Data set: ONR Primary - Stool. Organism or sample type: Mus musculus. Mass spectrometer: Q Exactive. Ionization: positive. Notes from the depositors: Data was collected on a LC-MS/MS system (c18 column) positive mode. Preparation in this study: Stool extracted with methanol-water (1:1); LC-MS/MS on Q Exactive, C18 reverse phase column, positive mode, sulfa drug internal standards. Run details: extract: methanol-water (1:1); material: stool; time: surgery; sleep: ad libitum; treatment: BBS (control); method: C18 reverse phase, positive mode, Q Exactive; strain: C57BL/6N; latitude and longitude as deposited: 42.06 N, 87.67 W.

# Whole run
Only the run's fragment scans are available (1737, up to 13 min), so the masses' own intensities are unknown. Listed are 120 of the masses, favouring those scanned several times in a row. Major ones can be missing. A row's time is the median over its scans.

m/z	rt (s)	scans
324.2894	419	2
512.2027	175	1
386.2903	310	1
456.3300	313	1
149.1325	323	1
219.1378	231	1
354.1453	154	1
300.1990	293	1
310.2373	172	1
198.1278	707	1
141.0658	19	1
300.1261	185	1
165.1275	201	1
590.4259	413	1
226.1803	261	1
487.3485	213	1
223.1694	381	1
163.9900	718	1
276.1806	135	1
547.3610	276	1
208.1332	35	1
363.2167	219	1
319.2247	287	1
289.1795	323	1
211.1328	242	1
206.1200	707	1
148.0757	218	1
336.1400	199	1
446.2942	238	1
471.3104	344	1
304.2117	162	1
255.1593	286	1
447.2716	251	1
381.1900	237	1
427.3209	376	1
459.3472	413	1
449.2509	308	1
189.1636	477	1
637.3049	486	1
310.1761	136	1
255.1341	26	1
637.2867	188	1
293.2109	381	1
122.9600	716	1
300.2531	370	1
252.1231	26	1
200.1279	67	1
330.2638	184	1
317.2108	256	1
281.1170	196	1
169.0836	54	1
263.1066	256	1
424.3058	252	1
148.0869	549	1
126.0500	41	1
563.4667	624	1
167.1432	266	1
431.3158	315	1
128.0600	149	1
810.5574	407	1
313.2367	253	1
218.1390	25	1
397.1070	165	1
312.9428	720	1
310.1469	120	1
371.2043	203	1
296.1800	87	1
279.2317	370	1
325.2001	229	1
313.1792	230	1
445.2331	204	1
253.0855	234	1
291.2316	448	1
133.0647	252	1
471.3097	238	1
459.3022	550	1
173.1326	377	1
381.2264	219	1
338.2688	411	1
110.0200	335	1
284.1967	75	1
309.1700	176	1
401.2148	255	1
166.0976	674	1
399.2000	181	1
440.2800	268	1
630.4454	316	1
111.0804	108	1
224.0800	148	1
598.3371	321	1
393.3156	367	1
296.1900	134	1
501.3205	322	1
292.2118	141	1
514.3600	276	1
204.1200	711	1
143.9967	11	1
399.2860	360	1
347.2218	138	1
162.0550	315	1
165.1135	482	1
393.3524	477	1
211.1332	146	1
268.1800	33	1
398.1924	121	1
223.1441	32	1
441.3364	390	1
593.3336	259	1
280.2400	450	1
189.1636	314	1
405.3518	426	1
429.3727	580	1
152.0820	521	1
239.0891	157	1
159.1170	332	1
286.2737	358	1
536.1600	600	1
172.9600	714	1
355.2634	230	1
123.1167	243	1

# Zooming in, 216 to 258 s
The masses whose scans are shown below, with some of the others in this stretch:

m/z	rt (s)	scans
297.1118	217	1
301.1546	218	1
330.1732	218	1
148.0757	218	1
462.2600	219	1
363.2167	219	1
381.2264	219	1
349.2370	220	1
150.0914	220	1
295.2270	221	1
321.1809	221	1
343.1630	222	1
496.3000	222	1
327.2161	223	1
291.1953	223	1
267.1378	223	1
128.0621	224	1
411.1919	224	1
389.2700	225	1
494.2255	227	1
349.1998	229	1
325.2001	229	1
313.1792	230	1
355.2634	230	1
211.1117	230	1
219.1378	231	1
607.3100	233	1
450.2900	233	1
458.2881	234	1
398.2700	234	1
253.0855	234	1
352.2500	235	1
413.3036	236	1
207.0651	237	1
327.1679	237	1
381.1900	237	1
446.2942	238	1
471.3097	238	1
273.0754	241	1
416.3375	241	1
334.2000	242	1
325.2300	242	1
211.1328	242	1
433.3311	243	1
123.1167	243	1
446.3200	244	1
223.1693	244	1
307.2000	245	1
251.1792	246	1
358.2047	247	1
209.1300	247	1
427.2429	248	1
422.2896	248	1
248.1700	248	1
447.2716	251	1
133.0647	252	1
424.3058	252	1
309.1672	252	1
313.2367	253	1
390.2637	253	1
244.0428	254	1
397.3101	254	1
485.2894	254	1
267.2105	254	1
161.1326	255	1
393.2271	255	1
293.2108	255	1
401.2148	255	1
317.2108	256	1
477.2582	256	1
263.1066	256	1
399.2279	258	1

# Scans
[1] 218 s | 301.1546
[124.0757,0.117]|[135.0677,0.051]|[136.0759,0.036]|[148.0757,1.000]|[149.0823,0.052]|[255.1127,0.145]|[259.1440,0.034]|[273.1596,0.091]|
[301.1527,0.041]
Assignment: Ion formula C17H21N2O3+; adduct and structure open.
Fragment ions: 124.0757 C7H10NO+; 148.0757 C9H10NO+; 255.1127 C15H15N2O2+; 273.1596 C16H21N2O2+; 301.1527 C17H21N2O3+ (precursor)

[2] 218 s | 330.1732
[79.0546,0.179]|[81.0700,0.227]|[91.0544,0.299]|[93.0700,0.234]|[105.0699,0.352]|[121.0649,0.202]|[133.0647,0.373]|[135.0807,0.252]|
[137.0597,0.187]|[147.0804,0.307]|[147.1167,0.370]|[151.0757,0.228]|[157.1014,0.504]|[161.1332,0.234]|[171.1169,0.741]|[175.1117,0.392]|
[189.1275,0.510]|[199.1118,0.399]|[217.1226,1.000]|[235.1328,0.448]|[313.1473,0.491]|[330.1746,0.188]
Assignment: C16H28NO4S+; most likely C16H24O4S as [M+NH4]+. No structure assigned.
Fragment ions: 79.0546 C6H7+; 81.0700 C6H9+; 91.0544 C7H7+; 93.0700 C7H9+; 105.0699 C8H9+; 121.0649 C8H9O+; 133.0647 C9H9O+; 135.0807 C9H11O+; 137.0597 C8H9O2+; 147.0804 C10H11O+; 147.1167 C11H15+; 151.0757 C9H11O2+; 157.1014 C12H13+; 161.1332 C12H17+; 171.1169 C13H15+; 175.1117 C12H15O+; 189.1275 C13H17O+; 199.1118 C14H15O+; 217.1226 C14H17O2+; 235.1328 C14H19O3+; 313.1473 C16H25O4S+; 330.1746 C16H28NO4S+ (precursor)

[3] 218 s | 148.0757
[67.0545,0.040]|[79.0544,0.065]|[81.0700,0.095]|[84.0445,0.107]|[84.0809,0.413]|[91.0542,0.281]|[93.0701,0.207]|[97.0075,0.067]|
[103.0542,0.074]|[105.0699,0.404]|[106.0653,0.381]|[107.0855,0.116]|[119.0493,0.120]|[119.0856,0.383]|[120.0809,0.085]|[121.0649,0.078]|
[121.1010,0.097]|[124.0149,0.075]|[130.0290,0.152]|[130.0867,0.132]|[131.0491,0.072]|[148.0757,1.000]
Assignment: Ion formula C9H10NO+; adduct and structure open.
Structure candidates for C9H9NO [M+H]+, most likely first: Indole-3-carbinol, OCc1c[nH]c2ccccc12: 0.05; O=C1CCc2ccccc2N1: 0.05; not listed: 0.90
Fragment ions: 67.0545 C5H7+; 79.0544 C6H7+; 81.0700 C6H9+; 84.0445 C4H6NO+; 91.0542 C7H7+; 93.0701 C7H9+; 103.0542 C8H7+; 105.0699 C8H9+; 106.0653 C7H8N+; 119.0493 C8H7O+; 120.0809 C8H10N+; 121.0649 C8H9O+; 131.0491 C9H7O+; 148.0757 C9H10NO+ (precursor)

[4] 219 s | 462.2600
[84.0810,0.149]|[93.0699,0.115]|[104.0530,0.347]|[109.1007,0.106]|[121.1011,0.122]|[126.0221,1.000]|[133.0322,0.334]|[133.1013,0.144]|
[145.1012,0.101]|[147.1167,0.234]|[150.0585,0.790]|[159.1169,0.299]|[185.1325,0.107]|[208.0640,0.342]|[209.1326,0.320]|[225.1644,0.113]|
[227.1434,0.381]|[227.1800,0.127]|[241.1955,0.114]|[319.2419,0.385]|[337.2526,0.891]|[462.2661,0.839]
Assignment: Fragments with one fitting formula: 159.1169 C12H15+, 147.1167 C11H15+, 145.1012 C11H13+, 133.1013 C10H13+, 121.1011 C9H13+, 109.1007 C8H13+, 93.0699 C7H9+, 84.0810 C5H10N+. No formula scored well. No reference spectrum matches.

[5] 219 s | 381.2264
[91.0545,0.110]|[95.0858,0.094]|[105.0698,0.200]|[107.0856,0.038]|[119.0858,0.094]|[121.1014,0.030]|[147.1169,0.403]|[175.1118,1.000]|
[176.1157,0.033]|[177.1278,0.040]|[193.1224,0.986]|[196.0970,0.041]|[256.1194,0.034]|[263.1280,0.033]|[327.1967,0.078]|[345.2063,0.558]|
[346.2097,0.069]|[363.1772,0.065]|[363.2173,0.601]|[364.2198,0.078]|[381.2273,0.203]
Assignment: Ion formula C21H33O6+; adduct and structure open.
Fragment ions: 91.0545 C7H7+; 95.0858 C7H11+; 105.0698 C8H9+; 119.0858 C9H11+; 147.1169 C11H15+; 175.1118 C12H15O+; 193.1224 C12H17O2+; 327.1967 C21H27O3+; 345.2063 C21H29O4+; 363.2173 C21H31O5+; 381.2273 C21H33O6+ (precursor)

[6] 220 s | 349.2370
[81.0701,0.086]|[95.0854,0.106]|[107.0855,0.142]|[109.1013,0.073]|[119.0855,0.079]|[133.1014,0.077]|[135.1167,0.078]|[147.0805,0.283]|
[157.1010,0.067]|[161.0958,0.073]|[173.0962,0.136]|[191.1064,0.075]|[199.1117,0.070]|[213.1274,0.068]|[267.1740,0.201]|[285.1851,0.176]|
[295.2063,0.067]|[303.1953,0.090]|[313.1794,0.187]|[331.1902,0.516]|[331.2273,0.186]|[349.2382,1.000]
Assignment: Ion formula C21H33O4+; adduct and structure open.
Fragment ions: 81.0701 C6H9+; 95.0854 C7H11+; 107.0855 C8H11+; 109.1013 C8H13+; 119.0855 C9H11+; 133.1014 C10H13+; 135.1167 C10H15+; 147.0805 C10H11O+; 157.1010 C12H13+; 161.0958 C11H13O+; 173.0962 C12H13O+; 191.1064 C12H15O2+; 267.1740 C19H23O+; 285.1851 C19H25O2+; 295.2063 C21H27O+; 303.1953 C19H27O3+; 331.2273 C21H31O3+; 349.2382 C21H33O4+ (precursor)

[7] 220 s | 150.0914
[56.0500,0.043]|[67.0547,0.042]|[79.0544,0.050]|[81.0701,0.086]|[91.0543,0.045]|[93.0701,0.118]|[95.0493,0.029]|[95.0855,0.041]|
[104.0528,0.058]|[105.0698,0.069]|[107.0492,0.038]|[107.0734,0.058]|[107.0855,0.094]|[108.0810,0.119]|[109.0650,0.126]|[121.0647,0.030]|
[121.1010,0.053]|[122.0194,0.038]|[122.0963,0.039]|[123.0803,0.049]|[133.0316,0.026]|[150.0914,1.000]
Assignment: Ion formula C9H12NO+; adduct and structure open.
Fragment ions: 56.0500 C3H6N+; 67.0547 C5H7+; 79.0544 C6H7+; 81.0701 C6H9+; 91.0543 C7H7+; 93.0701 C7H9+; 95.0493 C6H7O+; 95.0855 C7H11+; 105.0698 C8H9+; 107.0492 C7H7O+; 107.0734 C7H9N+•; 107.0855 C8H11+; 108.0810 C7H10N+; 109.0650 C7H9O+; 121.0647 C8H9O+; 122.0963 C8H12N+; 123.0803 C8H11O+; 150.0914 C9H12NO+ (precursor)

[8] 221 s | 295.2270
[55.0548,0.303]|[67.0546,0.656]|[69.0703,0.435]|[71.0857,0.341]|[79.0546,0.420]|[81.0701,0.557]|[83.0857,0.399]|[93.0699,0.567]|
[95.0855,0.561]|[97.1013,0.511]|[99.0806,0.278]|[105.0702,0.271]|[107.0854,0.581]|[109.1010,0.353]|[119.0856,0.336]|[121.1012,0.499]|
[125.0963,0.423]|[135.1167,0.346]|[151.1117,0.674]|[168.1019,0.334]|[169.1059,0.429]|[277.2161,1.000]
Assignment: C18H31O3+; most likely C18H30O3 as [M+H]+. No structure assigned. Likely class: Fatty Acyls.
Fragment ions: 55.0548 C4H7+; 67.0546 C5H7+; 69.0703 C5H9+; 71.0857 C5H11+; 79.0546 C6H7+; 81.0701 C6H9+; 83.0857 C6H11+; 93.0699 C7H9+; 95.0855 C7H11+; 97.1013 C7H13+; 99.0806 C6H11O+; 105.0702 C8H9+; 107.0854 C8H11+; 109.1010 C8H13+; 119.0856 C9H11+; 121.1012 C9H13+; 125.0963 C8H13O+; 135.1167 C10H15+; 151.1117 C10H15O+; 277.2161 C18H29O2+

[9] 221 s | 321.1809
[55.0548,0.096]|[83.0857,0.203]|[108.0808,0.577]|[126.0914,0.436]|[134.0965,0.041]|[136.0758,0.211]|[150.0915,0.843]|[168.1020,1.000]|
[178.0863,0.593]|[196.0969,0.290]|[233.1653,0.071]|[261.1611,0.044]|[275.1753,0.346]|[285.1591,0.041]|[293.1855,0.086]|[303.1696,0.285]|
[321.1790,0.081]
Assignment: C17H25N2O4+; most likely C17H24N2O4 as [M+H]+. No structure assigned.
Fragment ions: 55.0548 C4H7+; 83.0857 C6H11+; 108.0808 C7H10N+; 126.0914 C7H12NO+; 134.0965 C9H12N+; 136.0758 C8H10NO+; 150.0915 C9H12NO+; 168.1020 C9H14NO2+; 178.0863 C10H12NO2+; 196.0969 C10H14NO3+; 233.1653 C14H21N2O+; 275.1753 C16H23N2O2+; 285.1591 C17H21N2O2+; 293.1855 C16H25N2O3+; 303.1696 C17H23N2O3+; 321.1790 C17H25N2O4+ (precursor)

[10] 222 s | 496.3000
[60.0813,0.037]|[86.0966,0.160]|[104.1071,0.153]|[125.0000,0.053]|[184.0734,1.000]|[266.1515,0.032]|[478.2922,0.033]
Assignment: Fragments with one fitting formula: 104.1071 C5H14NO+, 86.0966 C5H12N+. Tentative formulas, best first: C25H42N3O7+ 0.13. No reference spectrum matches.

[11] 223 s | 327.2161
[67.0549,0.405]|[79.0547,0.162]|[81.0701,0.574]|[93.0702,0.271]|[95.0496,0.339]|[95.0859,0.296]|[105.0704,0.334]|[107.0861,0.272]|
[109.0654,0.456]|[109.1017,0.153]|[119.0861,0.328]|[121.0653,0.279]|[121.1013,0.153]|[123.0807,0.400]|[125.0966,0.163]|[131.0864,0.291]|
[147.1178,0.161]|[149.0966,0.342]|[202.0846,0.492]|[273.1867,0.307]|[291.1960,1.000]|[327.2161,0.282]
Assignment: Ion formula C18H31O5+; adduct and structure open.
Fragment ions: 67.0549 C5H7+; 79.0547 C6H7+; 81.0701 C6H9+; 93.0702 C7H9+; 95.0496 C6H7O+; 95.0859 C7H11+; 105.0704 C8H9+; 107.0861 C8H11+; 109.0654 C7H9O+; 109.1017 C8H13+; 119.0861 C9H11+; 121.0653 C8H9O+; 121.1013 C9H13+; 123.0807 C8H11O+; 125.0966 C8H13O+; 131.0864 C10H11+; 147.1178 C11H15+; 149.0966 C10H13O+; 291.1960 C18H27O3+; 327.2161 C18H31O5+ (precursor)

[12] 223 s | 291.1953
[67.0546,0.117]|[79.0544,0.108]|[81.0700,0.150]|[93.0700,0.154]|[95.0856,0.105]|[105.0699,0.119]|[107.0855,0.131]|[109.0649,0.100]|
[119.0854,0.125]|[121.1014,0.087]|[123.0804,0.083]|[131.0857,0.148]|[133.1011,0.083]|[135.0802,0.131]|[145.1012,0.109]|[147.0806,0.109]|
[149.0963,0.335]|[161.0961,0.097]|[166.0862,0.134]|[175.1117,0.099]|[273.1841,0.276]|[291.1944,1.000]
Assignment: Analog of 8-[3-oxo-2-[(E)-pent-2-enyl]cyclopenten-1-yl]octanoic acid (CCC=CCC1=C(CCCCCCCC(=O)O)CCC1=O); mass difference -2.0157, -H2. 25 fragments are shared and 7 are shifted. That gives C18H26O3 ([M+H]+). Treat the relationship as a lead only.
Fragment ions: 79.0544 C6H7+; 81.0700 C6H9+; 93.0700 C7H9+; 95.0856 C7H11+; 105.0699 C8H9+; 107.0855 C8H11+; 109.0649 C7H9O+; 119.0854 C9H11+; 121.1014 C9H13+; 123.0804 C8H11O+; 131.0857 C10H11+; 133.1011 C10H13+; 135.0802 C9H11O+; 145.1012 C11H13+; 147.0806 C10H11O+; 149.0963 C10H13O+; 161.0961 C11H13O+; 175.1117 C12H15O+; 273.1841 C18H25O2+; 291.1944 C18H27O3+ (precursor)

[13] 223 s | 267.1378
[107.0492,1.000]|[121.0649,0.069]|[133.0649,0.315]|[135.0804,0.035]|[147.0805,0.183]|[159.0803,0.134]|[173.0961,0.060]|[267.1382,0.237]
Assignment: Ion formula C18H19O2+; adduct and structure open.
Fragment ions: 107.0492 C7H7O+; 121.0649 C8H9O+; 133.0649 C9H9O+; 147.0805 C10H11O+; 159.0803 C11H11O+; 173.0961 C12H13O+; 267.1382 C18H19O2+ (precursor)

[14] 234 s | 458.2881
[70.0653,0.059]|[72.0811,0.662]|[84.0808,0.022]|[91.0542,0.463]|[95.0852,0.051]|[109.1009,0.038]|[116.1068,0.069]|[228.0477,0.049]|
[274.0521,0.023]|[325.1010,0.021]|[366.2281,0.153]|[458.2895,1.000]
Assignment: Best ion formula, uncertain: C27H40NO5+.
Fragment ions: 70.0653 C4H8N+; 72.0811 C4H10N+; 91.0542 C7H7+; 95.0852 C7H11+; 109.1009 C8H13+; 116.1068 C6H14NO+; 366.2281 C20H32NO5+; 458.2895 C27H40NO5+ (precursor)

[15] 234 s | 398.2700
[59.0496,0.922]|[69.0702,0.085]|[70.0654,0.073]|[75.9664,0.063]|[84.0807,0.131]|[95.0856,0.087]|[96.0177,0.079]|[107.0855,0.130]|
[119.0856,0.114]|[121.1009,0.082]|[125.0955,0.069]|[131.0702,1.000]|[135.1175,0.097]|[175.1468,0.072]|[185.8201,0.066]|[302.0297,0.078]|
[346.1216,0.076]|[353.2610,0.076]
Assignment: Fragments with one fitting formula: 135.1175 C10H15+, 131.0702 C6H11O3+, 121.1009 C9H13+, 119.0856 C9H11+, 107.0855 C8H11+, 95.0856 C7H11+, 84.0807 C5H10N+, 70.0654 C4H8N+, 69.0702 C5H9+, 59.0496 C3H7O+. Tentative formulas, best first: C25H36NO3+ 0.33. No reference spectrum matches.

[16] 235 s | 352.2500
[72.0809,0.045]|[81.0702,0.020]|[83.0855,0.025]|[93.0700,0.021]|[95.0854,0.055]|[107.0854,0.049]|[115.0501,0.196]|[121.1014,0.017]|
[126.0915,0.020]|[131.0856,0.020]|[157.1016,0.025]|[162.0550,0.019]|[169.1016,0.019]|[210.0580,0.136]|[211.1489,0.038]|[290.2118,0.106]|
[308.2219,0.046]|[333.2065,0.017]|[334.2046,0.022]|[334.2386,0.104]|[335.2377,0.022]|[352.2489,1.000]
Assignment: Neutral losses: H2O to 334.2386. Fragments with one fitting formula: 131.0856 C10H11+, 126.0915 C7H12NO+, 121.1014 C9H13+, 115.0501 C4H7N2O2+, 107.0854 C8H11+, 95.0854 C7H11+, 93.0700 C7H9+, 83.0855 C6H11+, 81.0702 C6H9+, 72.0809 C4H10N+. No formula scored well. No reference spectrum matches.

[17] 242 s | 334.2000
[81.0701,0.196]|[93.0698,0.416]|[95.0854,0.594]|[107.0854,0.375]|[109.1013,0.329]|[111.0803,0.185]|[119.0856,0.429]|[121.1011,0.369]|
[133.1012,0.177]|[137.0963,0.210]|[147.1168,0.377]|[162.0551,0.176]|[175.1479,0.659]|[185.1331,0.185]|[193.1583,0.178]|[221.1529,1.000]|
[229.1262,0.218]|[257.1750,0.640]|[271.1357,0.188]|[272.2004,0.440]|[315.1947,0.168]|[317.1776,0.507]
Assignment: Fragments with one fitting formula: 147.1168 C11H15+, 137.0963 C9H13O+, 133.1012 C10H13+, 121.1011 C9H13+, 119.0856 C9H11+, 111.0803 C7H11O+, 109.1013 C8H13+, 107.0854 C8H11+, 95.0854 C7H11+, 93.0698 C7H9+, 81.0701 C6H9+. Tentative formulas, best first: C19H28NO4+ 0.29. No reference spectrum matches.

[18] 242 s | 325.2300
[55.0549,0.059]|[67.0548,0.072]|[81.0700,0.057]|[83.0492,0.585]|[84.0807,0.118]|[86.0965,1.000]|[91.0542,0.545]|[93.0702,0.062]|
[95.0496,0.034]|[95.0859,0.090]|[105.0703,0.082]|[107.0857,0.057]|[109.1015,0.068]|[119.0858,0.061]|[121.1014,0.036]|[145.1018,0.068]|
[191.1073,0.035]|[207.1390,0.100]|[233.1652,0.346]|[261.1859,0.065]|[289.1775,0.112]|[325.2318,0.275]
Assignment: Fragments with one fitting formula: 145.1018 C11H13+, 119.0858 C9H11+, 109.1015 C8H13+, 107.0857 C8H11+, 105.0703 C8H9+, 95.0859 C7H11+, 93.0702 C7H9+, 91.0542 C7H7+, 86.0965 C5H12N+, 84.0807 C5H10N+, 83.0492 C5H7O+, 81.0700 C6H9+, 67.0548 C5H7+, 55.0549 C4H7+. No formula scored well. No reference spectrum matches.

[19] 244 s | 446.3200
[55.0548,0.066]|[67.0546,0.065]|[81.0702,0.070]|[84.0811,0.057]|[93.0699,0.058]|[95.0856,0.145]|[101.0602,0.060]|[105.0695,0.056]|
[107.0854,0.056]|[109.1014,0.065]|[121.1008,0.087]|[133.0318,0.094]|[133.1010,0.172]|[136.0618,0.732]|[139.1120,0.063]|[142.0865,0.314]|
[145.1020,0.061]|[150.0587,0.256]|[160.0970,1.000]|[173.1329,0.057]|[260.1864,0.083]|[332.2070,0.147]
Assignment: Fragments with one fitting formula: 173.1329 C13H17+, 160.0970 C7H14NO3+, 142.0865 C7H12NO2+, 139.1120 C9H15O+, 136.0618 C5H6N5+, 133.1010 C10H13+, 121.1008 C9H13+, 109.1014 C8H13+, 107.0854 C8H11+, 105.0695 C8H9+, 101.0602 C5H9O2+, 95.0856 C7H11+, 93.0699 C7H9+, 84.0811 C5H10N+, 81.0702 C6H9+, 67.0546 C5H7+, 55.0548 C4H7+. No formula scored well. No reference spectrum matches.

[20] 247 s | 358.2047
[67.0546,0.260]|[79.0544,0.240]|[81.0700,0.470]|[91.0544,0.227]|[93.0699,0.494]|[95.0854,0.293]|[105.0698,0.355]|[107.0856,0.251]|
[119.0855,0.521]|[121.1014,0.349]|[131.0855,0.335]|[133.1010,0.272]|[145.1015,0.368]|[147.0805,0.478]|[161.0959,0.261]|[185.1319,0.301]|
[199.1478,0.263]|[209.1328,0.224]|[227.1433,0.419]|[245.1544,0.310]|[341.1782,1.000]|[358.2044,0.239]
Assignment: Neutral losses: NH3 to 341.1782. Tentative formulas, best first: C18H32NO4S+ 0.84; C21H29ClN3+ 0.16. Assuming C18H32NO4S+: peaks explained: 341.1782 C18H29O4S+, 245.1544 C16H21O2+, 227.1433 C16H19O+, 209.1328 C16H17+, 199.1478 C15H19+, 185.1319 C14H17+, 161.0959 C11H13O+, 147.0805 C10H11O+, 145.1015 C11H13+, 133.1010 C10H13+, 131.0855 C10H11+, 121.1014 C9H13+, 119.0855 C9H11+, 107.0856 C8H11+, 105.0698 C8H9+, 95.0854 C7H11+, 93.0699 C7H9+, 91.0544 C7H7+, 81.0700 C6H9+, 79.0544 C6H7+, 67.0546 C5H7+. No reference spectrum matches.

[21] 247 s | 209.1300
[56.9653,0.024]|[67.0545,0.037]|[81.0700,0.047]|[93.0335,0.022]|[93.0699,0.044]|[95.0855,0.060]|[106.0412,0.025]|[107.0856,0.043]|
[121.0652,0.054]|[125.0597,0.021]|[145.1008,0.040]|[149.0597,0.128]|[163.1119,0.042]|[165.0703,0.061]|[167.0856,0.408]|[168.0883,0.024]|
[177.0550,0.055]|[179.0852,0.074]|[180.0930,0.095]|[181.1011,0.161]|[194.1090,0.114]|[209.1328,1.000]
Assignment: Fragments with one fitting formula: 163.1119 C11H15O+, 145.1008 C11H13+, 125.0597 C7H9O2+, 121.0652 C8H9O+, 107.0856 C8H11+, 95.0855 C7H11+, 93.0699 C7H9+, 93.0335 C6H5O+, 81.0700 C6H9+, 67.0545 C5H7+. No formula scored well. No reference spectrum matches.

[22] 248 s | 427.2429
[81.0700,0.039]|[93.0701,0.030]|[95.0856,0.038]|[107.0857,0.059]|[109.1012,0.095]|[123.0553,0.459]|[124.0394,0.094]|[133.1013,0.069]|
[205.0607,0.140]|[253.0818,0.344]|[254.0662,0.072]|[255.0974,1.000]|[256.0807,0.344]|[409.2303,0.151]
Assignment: Tentative formulas, best first: C21H35N2O7+ 0.83. The first would be C21H34N2O7 as [M+H]+. Assuming C21H35N2O7+: fragments: 256.0807 C11H14NO6+, 255.0974 C11H15N2O5+, 254.0662 C11H12NO6+, 253.0818 C11H13N2O5+, 205.0607 C10H9N2O3+, 133.1013 C10H13+, 124.0394 C6H6NO2+, 123.0553 C6H7N2O+, 109.1012 C8H13+, 107.0857 C8H11+. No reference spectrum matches.

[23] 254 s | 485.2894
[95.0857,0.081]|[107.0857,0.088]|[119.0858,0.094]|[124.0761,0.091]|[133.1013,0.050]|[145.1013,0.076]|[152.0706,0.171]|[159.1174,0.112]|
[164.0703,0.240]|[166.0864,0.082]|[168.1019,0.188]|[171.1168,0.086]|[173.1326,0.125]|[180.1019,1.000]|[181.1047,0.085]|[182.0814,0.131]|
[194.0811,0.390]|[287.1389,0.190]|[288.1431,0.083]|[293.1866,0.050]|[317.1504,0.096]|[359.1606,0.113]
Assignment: Best ion formula, uncertain: C27H42NaO6+. Another ion of the same compound would help confirm this. Much of the strong signal is not assigned to this ion.

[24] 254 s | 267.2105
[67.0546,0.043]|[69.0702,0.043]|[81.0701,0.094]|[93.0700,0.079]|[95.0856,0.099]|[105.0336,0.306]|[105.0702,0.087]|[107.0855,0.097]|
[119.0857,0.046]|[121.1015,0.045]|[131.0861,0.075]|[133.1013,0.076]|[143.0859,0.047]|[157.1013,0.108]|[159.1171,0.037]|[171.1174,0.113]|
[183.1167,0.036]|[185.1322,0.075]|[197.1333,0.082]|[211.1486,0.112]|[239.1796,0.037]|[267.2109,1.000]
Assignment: Ion formula C20H27+; adduct and structure open.
Fragment ions: 67.0546 C5H7+; 69.0702 C5H9+; 81.0701 C6H9+; 93.0700 C7H9+; 95.0856 C7H11+; 105.0702 C8H9+; 107.0855 C8H11+; 119.0857 C9H11+; 121.1015 C9H13+; 131.0861 C10H11+; 133.1013 C10H13+; 143.0859 C11H11+; 157.1013 C12H13+; 159.1171 C12H15+; 171.1174 C13H15+; 183.1167 C14H15+; 185.1322 C14H17+; 197.1333 C15H17+; 211.1486 C16H19+; 239.1796 C18H23+; 267.2109 C20H27+ (precursor)

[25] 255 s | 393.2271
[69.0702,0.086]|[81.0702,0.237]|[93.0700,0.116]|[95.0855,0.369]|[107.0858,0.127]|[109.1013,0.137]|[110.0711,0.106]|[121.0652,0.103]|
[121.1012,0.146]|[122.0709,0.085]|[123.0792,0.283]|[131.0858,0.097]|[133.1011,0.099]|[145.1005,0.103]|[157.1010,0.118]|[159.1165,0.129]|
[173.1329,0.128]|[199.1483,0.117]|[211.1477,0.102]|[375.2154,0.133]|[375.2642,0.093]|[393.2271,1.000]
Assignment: C22H33O6+; most likely C22H32O6 as [M+H]+. No structure assigned.
Structure candidates for C22H32O6 [M+H]+, most likely first: 11-Hydroperoxy-H4-neuroprostane, CCC=CCC=CCC=CCC(C=CC1C2CC(OO2)C1CCC(=O)O)OO: 0.18; CCC=CCC=CCC=CC=CC1CC(C(CC=CCCC(=O)O)OO)OO1: 0.14; 10-hydroperoxy-h4-neuroprostane, CCC=CCC1C2CC(OO2)C1C=CC(CC=CCC=CCCC(=O)O)OO: 0.12; C=C1CCC2C(C)(CO)C(O)CCC2(C)C1C=CC1=CC(CO)(CO)OC1=O: 0.05; not listed: 0.51
Fragment ions: 69.0702 C5H9+; 81.0702 C6H9+; 93.0700 C7H9+; 95.0855 C7H11+; 107.0858 C8H11+; 109.1013 C8H13+; 121.0652 C8H9O+; 121.1012 C9H13+; 131.0858 C10H11+; 133.1011 C10H13+; 145.1005 C11H13+; 157.1010 C12H13+; 159.1165 C12H15+; 173.1329 C13H17+; 199.1483 C15H19+; 211.1477 C16H19+; 375.2154 C22H31O5+; 393.2271 C22H33O6+ (precursor)

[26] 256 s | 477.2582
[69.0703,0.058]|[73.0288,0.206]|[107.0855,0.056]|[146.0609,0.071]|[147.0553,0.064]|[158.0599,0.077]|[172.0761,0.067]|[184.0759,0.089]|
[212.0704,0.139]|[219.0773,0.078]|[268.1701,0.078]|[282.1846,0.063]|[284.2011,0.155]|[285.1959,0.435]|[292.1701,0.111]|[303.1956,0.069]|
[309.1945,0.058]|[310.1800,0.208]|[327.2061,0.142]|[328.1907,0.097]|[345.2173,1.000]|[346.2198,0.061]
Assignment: C25H37N2O7+; most likely C25H36N2O7 as [M+H]+. No structure assigned.
Fragment ions: 69.0703 C5H9+; 73.0288 C3H5O2+; 107.0855 C8H11+; 146.0609 C9H8NO+; 147.0553 C8H7N2O+; 158.0599 C10H8NO+; 172.0761 C11H10NO+; 184.0759 C12H10NO+; 212.0704 C13H10NO2+; 219.0773 C11H11N2O3+; 268.1701 C18H22NO+; 282.1846 C19H24NO+; 284.2011 C19H26NO+; 285.1959 C18H25N2O+; 303.1956 C19H27O3+; 310.1800 C20H24NO2+; 327.2061 C20H27N2O2+; 328.1907 C20H26NO3+; 345.2173 C20H29N2O3+

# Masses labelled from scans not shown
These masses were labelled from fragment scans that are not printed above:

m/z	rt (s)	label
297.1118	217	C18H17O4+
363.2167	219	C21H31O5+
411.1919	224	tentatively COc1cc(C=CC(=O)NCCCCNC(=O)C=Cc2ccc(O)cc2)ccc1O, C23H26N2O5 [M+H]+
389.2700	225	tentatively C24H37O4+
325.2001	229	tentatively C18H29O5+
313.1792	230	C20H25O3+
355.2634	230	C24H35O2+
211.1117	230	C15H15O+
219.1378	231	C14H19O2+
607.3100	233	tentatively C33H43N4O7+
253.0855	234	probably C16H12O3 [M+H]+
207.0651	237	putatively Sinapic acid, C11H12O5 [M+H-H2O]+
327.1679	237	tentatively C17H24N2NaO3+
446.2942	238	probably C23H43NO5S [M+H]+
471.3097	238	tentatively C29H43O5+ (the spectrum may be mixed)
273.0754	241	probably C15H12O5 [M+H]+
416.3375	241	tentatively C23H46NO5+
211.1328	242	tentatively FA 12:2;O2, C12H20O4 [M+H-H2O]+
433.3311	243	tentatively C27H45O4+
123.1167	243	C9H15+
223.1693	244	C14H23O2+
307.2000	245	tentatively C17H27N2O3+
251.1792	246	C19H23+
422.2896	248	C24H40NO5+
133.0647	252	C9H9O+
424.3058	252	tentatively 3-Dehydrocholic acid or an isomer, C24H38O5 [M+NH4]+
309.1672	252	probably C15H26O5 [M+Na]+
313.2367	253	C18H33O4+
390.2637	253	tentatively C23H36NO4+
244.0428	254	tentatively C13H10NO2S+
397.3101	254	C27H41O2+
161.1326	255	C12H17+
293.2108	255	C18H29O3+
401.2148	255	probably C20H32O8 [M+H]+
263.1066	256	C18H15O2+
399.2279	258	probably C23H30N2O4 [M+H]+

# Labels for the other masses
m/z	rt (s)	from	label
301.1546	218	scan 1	C17H21N2O3+
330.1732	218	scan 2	probably C16H24O4S [M+NH4]+
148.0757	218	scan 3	C9H10NO+
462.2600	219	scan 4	unknown
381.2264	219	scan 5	C21H33O6+
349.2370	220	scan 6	C21H33O4+
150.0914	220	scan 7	C9H12NO+
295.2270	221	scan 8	probably C18H30O3 [M+H]+
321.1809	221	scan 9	probably C17H24N2O4 [M+H]+
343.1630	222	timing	probably [M+Na]+ of the molecule that gives 321.1809 (C17H24N2O4)
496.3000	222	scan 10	unknown
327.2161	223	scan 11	C18H31O5+
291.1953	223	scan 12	probably C18H26O3 [M+H]+
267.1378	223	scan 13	C18H19O2+
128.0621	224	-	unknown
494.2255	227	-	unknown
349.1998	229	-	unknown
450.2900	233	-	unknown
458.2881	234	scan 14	tentatively C27H40NO5+
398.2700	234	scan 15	unknown
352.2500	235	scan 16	unknown
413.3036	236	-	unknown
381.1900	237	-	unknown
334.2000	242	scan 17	unknown
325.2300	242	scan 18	unknown
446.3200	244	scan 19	unknown
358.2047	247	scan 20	unknown
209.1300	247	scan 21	unknown
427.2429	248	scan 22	unknown
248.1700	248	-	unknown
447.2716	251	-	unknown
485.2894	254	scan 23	tentatively C27H42NaO6+ (the spectrum may be mixed)
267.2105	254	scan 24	C20H27+
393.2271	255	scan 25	probably C22H32O6 [M+H]+
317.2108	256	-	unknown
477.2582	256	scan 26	probably C25H36N2O7 [M+H]+

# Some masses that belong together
- At 221 s, 2 masses probably come from one molecule, C17H24N2O4: 321.1809 [M+H]+ and 343.1630 [M+Na]+.